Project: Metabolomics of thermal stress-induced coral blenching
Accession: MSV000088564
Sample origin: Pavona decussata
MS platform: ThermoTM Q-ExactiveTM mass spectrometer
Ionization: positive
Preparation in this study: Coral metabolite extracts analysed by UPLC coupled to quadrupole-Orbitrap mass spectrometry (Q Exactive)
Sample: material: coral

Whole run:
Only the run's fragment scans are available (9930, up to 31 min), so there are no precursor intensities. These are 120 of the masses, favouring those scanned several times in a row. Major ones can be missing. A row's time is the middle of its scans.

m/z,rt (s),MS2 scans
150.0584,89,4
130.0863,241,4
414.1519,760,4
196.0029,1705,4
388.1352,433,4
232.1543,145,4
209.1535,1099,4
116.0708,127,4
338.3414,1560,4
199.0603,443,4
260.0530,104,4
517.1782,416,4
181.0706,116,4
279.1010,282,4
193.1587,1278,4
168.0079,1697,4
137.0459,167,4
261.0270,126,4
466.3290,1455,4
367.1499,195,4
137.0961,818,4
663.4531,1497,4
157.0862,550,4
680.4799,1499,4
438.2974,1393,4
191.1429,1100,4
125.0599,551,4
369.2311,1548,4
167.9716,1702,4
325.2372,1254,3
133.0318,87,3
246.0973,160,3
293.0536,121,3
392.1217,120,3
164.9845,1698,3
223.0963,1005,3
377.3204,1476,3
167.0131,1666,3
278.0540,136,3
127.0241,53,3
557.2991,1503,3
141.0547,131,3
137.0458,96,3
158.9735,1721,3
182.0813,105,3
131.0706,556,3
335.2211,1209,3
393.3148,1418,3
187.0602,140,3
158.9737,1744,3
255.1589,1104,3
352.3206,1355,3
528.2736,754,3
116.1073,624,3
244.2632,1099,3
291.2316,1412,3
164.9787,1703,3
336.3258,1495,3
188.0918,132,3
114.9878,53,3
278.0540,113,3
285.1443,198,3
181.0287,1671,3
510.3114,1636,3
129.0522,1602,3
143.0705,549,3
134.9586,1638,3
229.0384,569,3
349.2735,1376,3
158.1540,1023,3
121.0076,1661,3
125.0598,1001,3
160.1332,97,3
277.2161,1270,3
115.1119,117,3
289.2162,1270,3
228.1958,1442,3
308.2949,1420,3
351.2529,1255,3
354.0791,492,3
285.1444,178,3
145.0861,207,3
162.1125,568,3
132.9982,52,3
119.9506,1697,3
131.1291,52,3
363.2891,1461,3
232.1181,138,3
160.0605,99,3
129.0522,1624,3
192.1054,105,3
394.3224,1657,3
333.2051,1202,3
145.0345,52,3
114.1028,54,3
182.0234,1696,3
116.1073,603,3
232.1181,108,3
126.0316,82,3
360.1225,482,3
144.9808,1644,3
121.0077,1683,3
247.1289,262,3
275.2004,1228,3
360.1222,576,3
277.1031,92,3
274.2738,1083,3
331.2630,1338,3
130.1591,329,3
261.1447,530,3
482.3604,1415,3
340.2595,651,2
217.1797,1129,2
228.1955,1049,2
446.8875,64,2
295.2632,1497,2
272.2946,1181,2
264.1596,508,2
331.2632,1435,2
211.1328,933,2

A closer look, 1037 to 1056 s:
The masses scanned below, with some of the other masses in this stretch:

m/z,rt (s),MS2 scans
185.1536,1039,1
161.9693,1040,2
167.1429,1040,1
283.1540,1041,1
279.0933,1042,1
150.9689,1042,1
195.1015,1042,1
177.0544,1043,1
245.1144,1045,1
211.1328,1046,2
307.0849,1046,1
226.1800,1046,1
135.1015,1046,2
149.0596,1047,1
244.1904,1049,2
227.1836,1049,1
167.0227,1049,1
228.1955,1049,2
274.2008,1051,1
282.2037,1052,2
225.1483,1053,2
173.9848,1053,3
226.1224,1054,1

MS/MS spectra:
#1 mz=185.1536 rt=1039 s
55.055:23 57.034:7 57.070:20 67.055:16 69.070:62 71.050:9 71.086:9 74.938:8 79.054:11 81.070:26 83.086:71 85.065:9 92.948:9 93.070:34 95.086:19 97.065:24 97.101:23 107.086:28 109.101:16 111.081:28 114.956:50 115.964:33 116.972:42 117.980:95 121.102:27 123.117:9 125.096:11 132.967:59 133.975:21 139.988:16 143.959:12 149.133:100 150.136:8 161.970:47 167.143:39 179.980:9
Ion C11H21O2+, likely [M+H]+ of C11H20O2; structure open. (p = 0.93).
Peak assignments: 167.143: C11H19O+ loss of H2O; 149.133: C11H17+ loss of 2 H2O; 125.096: C8H13O+ loss of C3H8O; 123.117: C9H15+ loss of C2H6O2; 121.102: C9H13+; 111.081: C7H11O+ loss of C4H10O; 109.101: C8H13+ loss of C3H8O2; 107.086: C8H11+; 97.101: C7H13+ loss of C4H8O2; 97.065: C6H9O+ loss of C5H12O; 95.086: C7H11+ loss of C4H10O2; 93.070: C7H9+; 85.065: C5H9O+; 83.086: C6H11+; 81.070: C6H9+; 79.054: C6H7+; 71.086: C5H11+; 71.050: C4H7O+; 69.070: C5H9+; 67.055: C5H7+; 57.070: C4H9+; 57.034: C3H5O+; 55.055: C4H7+

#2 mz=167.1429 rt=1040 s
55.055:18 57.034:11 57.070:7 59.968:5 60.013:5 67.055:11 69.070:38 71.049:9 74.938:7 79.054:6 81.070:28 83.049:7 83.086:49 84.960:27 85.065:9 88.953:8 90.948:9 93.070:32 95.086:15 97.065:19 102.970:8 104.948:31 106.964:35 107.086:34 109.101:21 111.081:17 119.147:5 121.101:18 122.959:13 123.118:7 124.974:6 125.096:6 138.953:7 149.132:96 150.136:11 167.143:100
Comes out with scan 1, and together they fit one molecule, C11H20O2, as [M+H]+ there and [M+H-H2O]+ here. So this ion is probably C11H19O+.
Peak assignments: 167.143: C11H19O+ (precursor); 149.132: C11H17+ loss of H2O; 125.096: C8H13O+ loss of C3H6; 123.118: C9H15+ loss of C2H4O; 121.101: C9H13+ loss of C2H6O; 111.081: C7H11O+ loss of C4H8; 109.101: C8H13+ loss of C3H6O; 107.086: C8H11+ loss of C3H8O; 97.065: C6H9O+ loss of C5H10; 95.086: C7H11+ loss of C4H8O; 93.070: C7H9+ loss of C4H10O; 85.065: C5H9O+ loss of C6H10; 83.086: C6H11+ loss of C5H8O; 83.049: C5H7O+ loss of C6H12; 81.070: C6H9+ loss of C5H10O; 79.054: C6H7+ loss of C5H12O; 71.049: C4H7O+ loss of C7H12; 69.070: C5H9+ loss of C6H10O; 67.055: C5H7+; 57.070: C4H9+; 57.034: C3H5O+; 55.055: C4H7+

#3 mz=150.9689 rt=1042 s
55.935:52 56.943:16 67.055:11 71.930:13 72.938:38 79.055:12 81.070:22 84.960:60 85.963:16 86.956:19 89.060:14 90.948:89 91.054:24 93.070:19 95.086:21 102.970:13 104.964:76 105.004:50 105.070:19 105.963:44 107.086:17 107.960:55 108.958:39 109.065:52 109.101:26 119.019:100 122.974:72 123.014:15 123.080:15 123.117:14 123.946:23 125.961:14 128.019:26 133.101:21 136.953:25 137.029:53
Losses from the precursor: CO to 122.974, C2H2O to 108.958, CH2O2 to 104.964, C2H4O2 to 90.948.

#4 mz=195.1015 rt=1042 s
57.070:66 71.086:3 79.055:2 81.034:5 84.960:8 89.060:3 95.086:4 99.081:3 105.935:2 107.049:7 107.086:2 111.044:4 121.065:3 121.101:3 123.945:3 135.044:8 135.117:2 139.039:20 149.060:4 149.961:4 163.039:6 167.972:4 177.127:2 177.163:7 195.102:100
Ion C11H15O3+, likely [M+H]+ of C11H14O3; structure open. (p = 0.96).
Peak assignments: 195.102: C11H15O3+ (precursor); 149.060: C9H9O2+ loss of C2H6O; 139.039: C7H7O3+ loss of C4H8; 135.044: C8H7O2+ loss of C3H8O; 121.065: C8H9O+ loss of C3H6O2; 111.044: C6H7O2+ loss of C5H8O; 107.049: C7H7O+ loss of C4H8O2; 99.081: C6H11O+ loss of C5H4O2; 95.086: C7H11+; 81.034: C5H5O+; 71.086: C5H11+; 57.070: C4H9+

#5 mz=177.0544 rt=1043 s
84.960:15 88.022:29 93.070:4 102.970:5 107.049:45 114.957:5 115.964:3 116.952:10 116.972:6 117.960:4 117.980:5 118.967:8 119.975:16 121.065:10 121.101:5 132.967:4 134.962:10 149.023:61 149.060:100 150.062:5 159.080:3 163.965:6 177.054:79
The ion is C10H9O3+. (p = 0.99).
Peak assignments: 177.054: C10H9O3+ (precursor); 149.060: C9H9O2+ loss of CO; 149.023: C8H5O3+ loss of C2H4; 121.065: C8H9O+ loss of C2O2; 107.049: C7H7O+ loss of C3H2O2

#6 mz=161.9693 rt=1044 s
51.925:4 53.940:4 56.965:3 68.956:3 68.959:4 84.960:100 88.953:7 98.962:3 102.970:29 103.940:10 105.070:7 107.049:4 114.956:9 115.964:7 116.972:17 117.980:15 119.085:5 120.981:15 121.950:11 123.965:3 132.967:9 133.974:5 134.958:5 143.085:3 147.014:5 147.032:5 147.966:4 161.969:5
Reads as inorganic or metal-containing ion. (p = 0.80)

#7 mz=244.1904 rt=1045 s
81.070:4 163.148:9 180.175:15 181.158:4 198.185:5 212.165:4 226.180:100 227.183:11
Ion C13H26NO3+, likely [M+H]+ of C13H25NO3; structure open. (p = 0.97). Likely class: Fatty Acyls.
Candidates for C13H25NO3 [M+H]+, with the chance of each: 13-amino-13-oxotridecanoic acid, NC(=O)CCCCCCCCCCCC(=O)O (in silico) (21%); not listed (79%)
Peak assignments: 226.180: C13H24NO2+ loss of H2O; 198.185: C12H24NO+ loss of CH2O2; 181.158: C12H21O+ loss of CH5NO2; 180.175: C12H22N+ loss of CH2O2 + H2O; 163.148: C12H19+

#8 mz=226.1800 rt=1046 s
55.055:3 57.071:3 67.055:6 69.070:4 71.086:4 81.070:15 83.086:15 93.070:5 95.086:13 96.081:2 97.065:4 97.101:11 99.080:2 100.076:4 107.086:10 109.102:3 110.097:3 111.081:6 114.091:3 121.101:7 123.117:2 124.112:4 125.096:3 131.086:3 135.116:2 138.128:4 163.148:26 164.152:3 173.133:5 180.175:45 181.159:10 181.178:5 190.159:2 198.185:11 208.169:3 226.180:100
Appears at about the same time as scan 7, and together they fit one molecule, C13H25NO3, as [M+H]+ there and [M+H-H2O]+ here. That would make the ion C13H24NO2+.
Peak assignments: 226.180: C13H24NO2+ (precursor); 208.169: C13H22NO+ loss of H2O; 198.185: C12H24NO+ loss of CO; 190.159: C13H20N+ loss of 2 H2O; 181.159: C12H21O+ loss of CH3NO; 180.175: C12H22N+ loss of CH2O2; 173.133: C13H17+ loss of 2 H2O + NH3; 163.148: C12H19+ loss of CH5NO2; 138.128: C9H16N+ loss of C4H8O2; 135.116: C10H15+ loss of C3H9NO2; 131.086: C10H11+; 125.096: C8H13O+; 124.112: C8H14N+; 123.117: C9H15+; 121.101: C9H13+; 114.091: C6H12NO+; 111.081: C7H11O+; 110.097: C7H12N+; 109.102: C8H13+; 107.086: C8H11+; 100.076: C5H10NO+; 99.080: C6H11O+; 97.101: C7H13+; 97.065: C6H9O+; 96.081: C6H10N+; 95.086: C7H11+; 93.070: C7H9+; 83.086: C6H11+; 81.070: C6H9+; 71.086: C5H11+; 69.070: C5H9+; 67.055: C5H7+; 57.071: C4H9+; 55.055: C4H7+

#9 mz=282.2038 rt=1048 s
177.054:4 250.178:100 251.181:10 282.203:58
[M+Na]+ of C14H29NO3; a weak lead is CCCCCCCCCCCNC(CO)C(=O)O or something close to it. (p = 0.57). Likely class: Carboxylic acids and derivatives. This ion alone may not settle the call.
Peak assignments: 282.203: C14H29NNaO3+ (precursor); 250.178: C13H25NNaO2+ loss of CH4O

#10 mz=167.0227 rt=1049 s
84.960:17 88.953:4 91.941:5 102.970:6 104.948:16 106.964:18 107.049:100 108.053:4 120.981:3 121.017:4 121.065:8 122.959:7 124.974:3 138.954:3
Reads as inorganic or metal-containing ion. (p = 0.80)

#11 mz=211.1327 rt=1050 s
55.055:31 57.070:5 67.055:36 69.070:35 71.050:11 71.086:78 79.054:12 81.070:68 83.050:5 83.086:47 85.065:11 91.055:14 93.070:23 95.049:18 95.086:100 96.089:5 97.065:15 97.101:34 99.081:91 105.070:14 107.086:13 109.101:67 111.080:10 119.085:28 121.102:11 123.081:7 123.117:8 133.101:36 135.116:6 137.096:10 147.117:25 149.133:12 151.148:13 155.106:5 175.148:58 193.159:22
The ion is C12H19O3+. (p = 1.00).
Peak assignments: 149.133: C11H17+ loss of CH2O3; 147.117: C11H15+ loss of CH2O2 + H2O; 137.096: C9H13O+ loss of C3H6O2; 135.116: C10H15+ loss of C2H4O3; 133.101: C10H13+ loss of C2H6O3; 123.117: C9H15+ loss of C3H4O3; 123.081: C8H11O+ loss of C4H8O2; 121.102: C9H13+ loss of C3H6O3; 119.085: C9H11+ loss of C3H8O3; 111.080: C7H11O+; 109.101: C8H13+; 107.086: C8H11+; 105.070: C8H9+; 99.081: C6H11O+; 97.101: C7H13+; 97.065: C6H9O+; 95.086: C7H11+; 95.049: C6H7O+; 93.070: C7H9+; 91.055: C7H7+; 85.065: C5H9O+; 83.086: C6H11+; 83.050: C5H7O+; 81.070: C6H9+; 79.054: C6H7+; 71.086: C5H11+; 71.050: C4H7O+; 69.070: C5H9+; 67.055: C5H7+; 57.070: C4H9+; 55.055: C4H7+

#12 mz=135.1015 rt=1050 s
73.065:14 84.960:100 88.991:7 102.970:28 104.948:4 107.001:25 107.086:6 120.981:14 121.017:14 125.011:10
The ion is C6H15O3+. Some main peaks are unassigned, so the spectrum may be mixed.

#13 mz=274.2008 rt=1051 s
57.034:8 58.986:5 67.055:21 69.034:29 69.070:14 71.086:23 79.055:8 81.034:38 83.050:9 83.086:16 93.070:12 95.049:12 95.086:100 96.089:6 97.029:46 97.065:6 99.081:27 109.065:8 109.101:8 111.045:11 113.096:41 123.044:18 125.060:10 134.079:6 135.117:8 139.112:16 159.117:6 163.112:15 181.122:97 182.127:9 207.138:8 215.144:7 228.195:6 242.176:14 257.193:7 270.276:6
Ion C14H28NO4+, likely [M+NH4]+ of C14H24O4; structure open. (p = 0.81).
Peak assignments: 242.176: C13H24NO3+ loss of CH4O; 207.138: C13H19O2+; 181.122: C11H17O2+; 163.112: C11H15O+; 159.117: C12H15+; 139.112: C9H15O+; 135.117: C10H15+; 125.060: C7H9O2+; 123.044: C7H7O2+; 113.096: C7H13O+; 111.045: C6H7O2+; 109.101: C8H13+; 109.065: C7H9O+; 99.081: C6H11O+; 97.065: C6H9O+; 97.029: C5H5O2+; 95.086: C7H11+; 95.049: C6H7O+; 93.070: C7H9+; 83.086: C6H11+; 83.050: C5H7O+; 81.034: C5H5O+; 79.055: C6H7+; 71.086: C5H11+; 69.070: C5H9+; 69.034: C4H5O+; 67.055: C5H7+; 57.034: C3H5O+

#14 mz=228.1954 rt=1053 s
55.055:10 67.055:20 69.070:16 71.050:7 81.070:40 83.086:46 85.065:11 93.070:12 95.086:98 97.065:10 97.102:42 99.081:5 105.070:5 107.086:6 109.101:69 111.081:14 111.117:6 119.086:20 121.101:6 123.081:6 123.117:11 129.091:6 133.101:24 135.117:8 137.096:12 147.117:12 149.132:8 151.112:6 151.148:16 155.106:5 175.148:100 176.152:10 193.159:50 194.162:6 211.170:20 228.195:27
The ion is C13H26NO2+. (p = 1.00). Likely class: Fatty Acyls.
Peak assignments: 228.195: C13H26NO2+ (precursor); 211.170: C13H23O2+ loss of NH3; 193.159: C13H21O+ loss of H2O + NH3; 175.148: C13H19+ loss of 2 H2O + NH3; 155.106: C9H15O2+ loss of C4H11N; 151.148: C11H19+ loss of C2H7NO2; 151.112: C10H15O+; 149.132: C11H17+; 147.117: C11H15+; 135.117: C10H15+; 133.101: C10H13+; 129.091: C7H13O2+ loss of C6H13N; 123.117: C9H15+; 123.081: C8H11O+; 121.101: C9H13+; 119.086: C9H11+; 111.117: C8H15+; 111.081: C7H11O+; 109.101: C8H13+; 107.086: C8H11+; 105.070: C8H9+; 99.081: C6H11O+; 97.102: C7H13+; 97.065: C6H9O+; 95.086: C7H11+; 93.070: C7H9+; 85.065: C5H9O+; 83.086: C6H11+; 81.070: C6H9+; 71.050: C4H7O+; 69.070: C5H9+; 67.055: C5H7+; 55.055: C4H7+

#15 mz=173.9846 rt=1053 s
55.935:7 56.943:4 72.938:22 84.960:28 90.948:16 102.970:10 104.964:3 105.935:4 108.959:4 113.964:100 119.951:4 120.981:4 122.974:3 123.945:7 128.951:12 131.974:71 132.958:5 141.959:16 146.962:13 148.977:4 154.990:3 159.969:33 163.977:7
Reads as inorganic or metal-containing ion. (p = 0.80)

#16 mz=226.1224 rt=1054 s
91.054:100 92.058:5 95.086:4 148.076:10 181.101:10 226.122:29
Ion C15H16NO+, likely [M+H]+ of C15H15NO; structure open. (p = 0.99).
Candidates for C15H15NO [M+H]+, with the chance of each: N,N-dibenzylformamide, O=CN(Cc1ccccc1)Cc1ccccc1 (35%); N-Benzyl-2-phenylacetamide, O=C(Cc1ccccc1)NCc1ccccc1 (12%); not listed (53%)
Peak assignments: 226.122: C15H16NO+ (precursor); 181.101: C14H13+ loss of CH3NO; 148.076: C9H10NO+ loss of C6H6; 91.054: C7H7+

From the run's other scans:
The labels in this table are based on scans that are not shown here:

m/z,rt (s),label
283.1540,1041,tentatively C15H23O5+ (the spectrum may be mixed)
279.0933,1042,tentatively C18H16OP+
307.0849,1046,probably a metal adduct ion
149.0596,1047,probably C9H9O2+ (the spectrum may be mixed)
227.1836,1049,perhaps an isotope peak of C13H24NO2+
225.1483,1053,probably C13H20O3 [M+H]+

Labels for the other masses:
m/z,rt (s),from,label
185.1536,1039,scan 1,probably C11H20O2 [M+H]+
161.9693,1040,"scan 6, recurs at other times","probably an inorganic or metal-containing ion (perhaps background, or a peak's tail)"
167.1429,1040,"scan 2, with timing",probably [M+H-H2O]+ of the molecule that gives 185.1536 (C11H20O2)
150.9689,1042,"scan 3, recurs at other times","unknown (perhaps background, or a peak's tail)"
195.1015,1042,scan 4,probably C11H14O3 [M+H]+
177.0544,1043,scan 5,C10H9O3+
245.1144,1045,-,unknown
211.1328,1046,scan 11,C12H19O3+
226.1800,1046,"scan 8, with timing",probably [M+H-H2O]+ of the molecule that gives 244.1904 (C13H25NO3)
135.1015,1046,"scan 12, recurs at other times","probably C6H15O3+ (the spectrum may be mixed) (perhaps background, or a peak's tail)"
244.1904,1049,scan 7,probably C13H25NO3 [M+H]+
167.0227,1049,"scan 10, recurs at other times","probably an inorganic or metal-containing ion (perhaps background, or a peak's tail)"
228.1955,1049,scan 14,C13H26NO2+
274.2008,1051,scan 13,probably C14H24O4 [M+NH4]+
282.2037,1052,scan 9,"tentatively CCCCCCCCCCCNC(CO)C(=O)O or an isomer, C14H29NO3 [M+Na]+"
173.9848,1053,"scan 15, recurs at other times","probably an inorganic or metal-containing ion (perhaps background, or a peak's tail)"
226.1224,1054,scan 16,probably C15H15NO [M+H]+

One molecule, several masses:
- At 1039 s, 2 masses probably come from one molecule, C11H20O2: 185.1536 [M+H]+ and 167.1429 [M+H-H2O]+.
- At 1049 s, 2 masses probably come from one molecule, C13H25NO3: 244.1904 [M+H]+ and 226.1800 [M+H-H2O]+.